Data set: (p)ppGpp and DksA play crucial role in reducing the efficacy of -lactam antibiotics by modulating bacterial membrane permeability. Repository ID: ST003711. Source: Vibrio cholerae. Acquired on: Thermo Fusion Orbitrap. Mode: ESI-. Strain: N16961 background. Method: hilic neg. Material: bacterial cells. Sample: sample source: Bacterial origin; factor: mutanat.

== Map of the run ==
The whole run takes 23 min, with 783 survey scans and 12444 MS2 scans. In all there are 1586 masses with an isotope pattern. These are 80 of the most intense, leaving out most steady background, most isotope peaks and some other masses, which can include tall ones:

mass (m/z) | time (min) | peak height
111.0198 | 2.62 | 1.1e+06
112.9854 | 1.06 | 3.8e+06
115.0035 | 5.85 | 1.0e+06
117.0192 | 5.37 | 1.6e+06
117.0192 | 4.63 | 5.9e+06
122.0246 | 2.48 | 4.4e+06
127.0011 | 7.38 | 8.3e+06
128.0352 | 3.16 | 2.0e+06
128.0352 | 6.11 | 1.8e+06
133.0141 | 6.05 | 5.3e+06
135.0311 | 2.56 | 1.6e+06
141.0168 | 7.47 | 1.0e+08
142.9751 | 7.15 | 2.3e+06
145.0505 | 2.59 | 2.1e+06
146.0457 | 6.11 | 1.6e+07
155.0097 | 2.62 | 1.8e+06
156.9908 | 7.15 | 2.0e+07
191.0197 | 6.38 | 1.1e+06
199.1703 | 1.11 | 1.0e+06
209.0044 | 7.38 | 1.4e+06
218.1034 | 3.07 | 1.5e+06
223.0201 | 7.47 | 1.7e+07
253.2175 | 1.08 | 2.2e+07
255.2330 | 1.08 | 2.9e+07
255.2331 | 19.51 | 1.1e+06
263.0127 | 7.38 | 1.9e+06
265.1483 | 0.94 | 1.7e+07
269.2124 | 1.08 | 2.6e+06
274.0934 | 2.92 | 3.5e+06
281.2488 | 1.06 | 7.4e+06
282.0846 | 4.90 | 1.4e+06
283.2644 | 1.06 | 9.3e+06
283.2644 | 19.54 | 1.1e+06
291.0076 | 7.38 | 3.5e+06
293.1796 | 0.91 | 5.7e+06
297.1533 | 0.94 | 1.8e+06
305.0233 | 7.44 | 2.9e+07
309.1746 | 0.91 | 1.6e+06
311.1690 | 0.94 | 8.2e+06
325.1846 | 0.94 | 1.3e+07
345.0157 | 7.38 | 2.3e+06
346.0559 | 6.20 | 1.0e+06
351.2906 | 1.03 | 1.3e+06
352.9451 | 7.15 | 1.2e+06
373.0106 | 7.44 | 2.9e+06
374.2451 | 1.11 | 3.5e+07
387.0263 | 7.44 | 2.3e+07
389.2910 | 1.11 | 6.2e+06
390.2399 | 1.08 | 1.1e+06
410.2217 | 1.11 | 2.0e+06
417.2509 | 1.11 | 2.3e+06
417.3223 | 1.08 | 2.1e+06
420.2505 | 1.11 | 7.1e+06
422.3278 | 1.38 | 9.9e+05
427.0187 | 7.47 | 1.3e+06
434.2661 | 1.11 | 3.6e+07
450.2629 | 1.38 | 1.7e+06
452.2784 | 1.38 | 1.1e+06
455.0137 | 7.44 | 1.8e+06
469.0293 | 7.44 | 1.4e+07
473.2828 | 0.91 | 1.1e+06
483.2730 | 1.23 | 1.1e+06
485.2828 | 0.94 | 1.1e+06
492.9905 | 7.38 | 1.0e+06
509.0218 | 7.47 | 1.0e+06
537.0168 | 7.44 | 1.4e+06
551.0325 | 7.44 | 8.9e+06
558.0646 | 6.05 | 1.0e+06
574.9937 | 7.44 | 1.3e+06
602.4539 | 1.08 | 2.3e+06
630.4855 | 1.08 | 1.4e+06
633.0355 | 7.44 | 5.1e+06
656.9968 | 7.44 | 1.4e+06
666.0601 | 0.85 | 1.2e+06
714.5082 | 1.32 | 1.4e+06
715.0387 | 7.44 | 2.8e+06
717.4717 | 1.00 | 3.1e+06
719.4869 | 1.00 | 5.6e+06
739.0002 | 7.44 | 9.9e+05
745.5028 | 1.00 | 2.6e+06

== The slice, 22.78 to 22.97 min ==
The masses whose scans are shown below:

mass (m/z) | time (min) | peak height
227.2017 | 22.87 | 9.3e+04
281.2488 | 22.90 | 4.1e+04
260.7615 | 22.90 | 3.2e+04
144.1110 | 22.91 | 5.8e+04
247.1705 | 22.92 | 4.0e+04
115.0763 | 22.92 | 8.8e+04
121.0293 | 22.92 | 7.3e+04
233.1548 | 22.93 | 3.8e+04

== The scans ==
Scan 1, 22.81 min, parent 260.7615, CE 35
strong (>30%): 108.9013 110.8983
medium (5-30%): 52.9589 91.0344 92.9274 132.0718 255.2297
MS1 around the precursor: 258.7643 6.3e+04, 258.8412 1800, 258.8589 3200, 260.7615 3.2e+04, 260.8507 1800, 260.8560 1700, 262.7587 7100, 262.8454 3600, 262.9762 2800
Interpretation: Likely inorganic or metal-containing ion. This scan alone may not settle the call.

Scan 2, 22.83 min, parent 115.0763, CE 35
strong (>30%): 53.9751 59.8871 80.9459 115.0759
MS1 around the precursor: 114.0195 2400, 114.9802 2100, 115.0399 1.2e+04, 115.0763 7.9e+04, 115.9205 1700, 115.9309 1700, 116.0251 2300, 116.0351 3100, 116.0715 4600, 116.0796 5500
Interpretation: Best ion formula, uncertain: C6H11O2-. This scan alone may not settle the call. Much of the strong signal is not assigned to this ion.

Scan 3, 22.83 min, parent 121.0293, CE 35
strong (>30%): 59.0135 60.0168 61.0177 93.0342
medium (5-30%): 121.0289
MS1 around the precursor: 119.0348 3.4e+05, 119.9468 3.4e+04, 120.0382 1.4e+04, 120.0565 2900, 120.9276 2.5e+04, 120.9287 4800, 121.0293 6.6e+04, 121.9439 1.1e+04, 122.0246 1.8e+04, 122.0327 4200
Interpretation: Losses from the precursor: CO to 93.0342. C7H5O2-; most likely C7H6O2 as [M-H]-. No structure assigned.

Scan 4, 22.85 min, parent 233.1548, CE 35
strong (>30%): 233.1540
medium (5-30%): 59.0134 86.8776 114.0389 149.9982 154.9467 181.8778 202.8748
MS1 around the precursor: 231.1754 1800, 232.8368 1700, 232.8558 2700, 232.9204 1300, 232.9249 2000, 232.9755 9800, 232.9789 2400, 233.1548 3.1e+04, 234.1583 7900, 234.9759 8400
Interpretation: Ion formula C15H21O2-; adduct and structure open. This scan alone may not settle the call.

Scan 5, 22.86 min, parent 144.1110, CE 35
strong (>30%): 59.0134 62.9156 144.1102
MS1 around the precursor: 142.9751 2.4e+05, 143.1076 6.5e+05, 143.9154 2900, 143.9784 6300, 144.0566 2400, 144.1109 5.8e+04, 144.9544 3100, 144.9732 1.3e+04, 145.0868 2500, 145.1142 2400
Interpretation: Best ion formula, uncertain: C8H15O2-. What was isolated is the M+1 isotope of that ion.

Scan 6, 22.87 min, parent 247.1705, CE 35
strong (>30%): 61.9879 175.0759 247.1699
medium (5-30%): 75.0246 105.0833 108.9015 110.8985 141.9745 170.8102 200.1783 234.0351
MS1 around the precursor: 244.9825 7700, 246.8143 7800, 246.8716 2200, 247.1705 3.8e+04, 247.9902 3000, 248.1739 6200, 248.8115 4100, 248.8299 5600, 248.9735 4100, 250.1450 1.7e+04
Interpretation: Best ion formula, uncertain: C16H23O2-.

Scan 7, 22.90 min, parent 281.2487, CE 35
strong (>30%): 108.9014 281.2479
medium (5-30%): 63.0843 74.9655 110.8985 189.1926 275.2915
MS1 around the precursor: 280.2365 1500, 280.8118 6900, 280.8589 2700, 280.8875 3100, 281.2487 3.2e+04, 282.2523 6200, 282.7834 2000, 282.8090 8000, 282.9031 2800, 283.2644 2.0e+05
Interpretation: Best ion formula, uncertain: C18H33O2-.

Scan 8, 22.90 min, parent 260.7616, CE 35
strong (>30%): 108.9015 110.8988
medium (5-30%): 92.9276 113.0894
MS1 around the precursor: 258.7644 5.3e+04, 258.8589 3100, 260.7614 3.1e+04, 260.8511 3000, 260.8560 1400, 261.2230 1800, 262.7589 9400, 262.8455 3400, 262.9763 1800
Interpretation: Likely inorganic or metal-containing ion. This scan alone may not settle the call.

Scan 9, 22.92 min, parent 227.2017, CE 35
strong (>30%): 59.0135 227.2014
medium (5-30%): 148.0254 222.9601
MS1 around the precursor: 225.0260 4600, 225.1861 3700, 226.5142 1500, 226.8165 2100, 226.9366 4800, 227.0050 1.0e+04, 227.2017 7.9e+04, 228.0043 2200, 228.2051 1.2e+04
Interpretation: C14H27O2-; most likely C14H28O2 as [M-H]-. No structure assigned.
Ranked candidates for C14H28O2 [M-H]-:
  0.25 Dodecyl acetate, CCCCCCCCCCCCOC(C)=O
  0.75 not listed

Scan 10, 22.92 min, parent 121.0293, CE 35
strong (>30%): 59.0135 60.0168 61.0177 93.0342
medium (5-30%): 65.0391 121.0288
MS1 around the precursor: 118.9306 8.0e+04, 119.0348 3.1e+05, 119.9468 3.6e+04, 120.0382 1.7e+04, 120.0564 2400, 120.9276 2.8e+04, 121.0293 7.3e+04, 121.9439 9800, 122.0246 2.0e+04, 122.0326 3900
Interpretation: Losses from the precursor: CO to 93.0342. Peaks explained: 93.0342 C6H5O-, 65.0391 C5H5-. C7H5O2-; most likely C7H6O2 as [M-H]-. No structure assigned.

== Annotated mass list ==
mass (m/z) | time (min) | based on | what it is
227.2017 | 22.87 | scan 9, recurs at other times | probably C14H28O2 [M-H]- (perhaps background, or a peak's tail)
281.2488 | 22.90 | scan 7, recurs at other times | tentatively C18H33O2- (perhaps background, or a peak's tail)
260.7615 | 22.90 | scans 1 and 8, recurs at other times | probably an inorganic or metal-containing ion (perhaps background, or a peak's tail)
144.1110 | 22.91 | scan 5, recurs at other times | perhaps an isotope peak of C8H15O2- (perhaps background, or a peak's tail)
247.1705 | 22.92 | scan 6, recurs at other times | tentatively C16H23O2- (perhaps background, or a peak's tail)
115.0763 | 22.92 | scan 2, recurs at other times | tentatively C6H11O2- (the spectrum may be mixed) (perhaps background, or a peak's tail)
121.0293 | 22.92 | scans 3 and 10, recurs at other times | probably C7H6O2 [M-H]- (perhaps background, or a peak's tail)
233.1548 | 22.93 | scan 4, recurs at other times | probably C15H21O2- (perhaps background, or a peak's tail)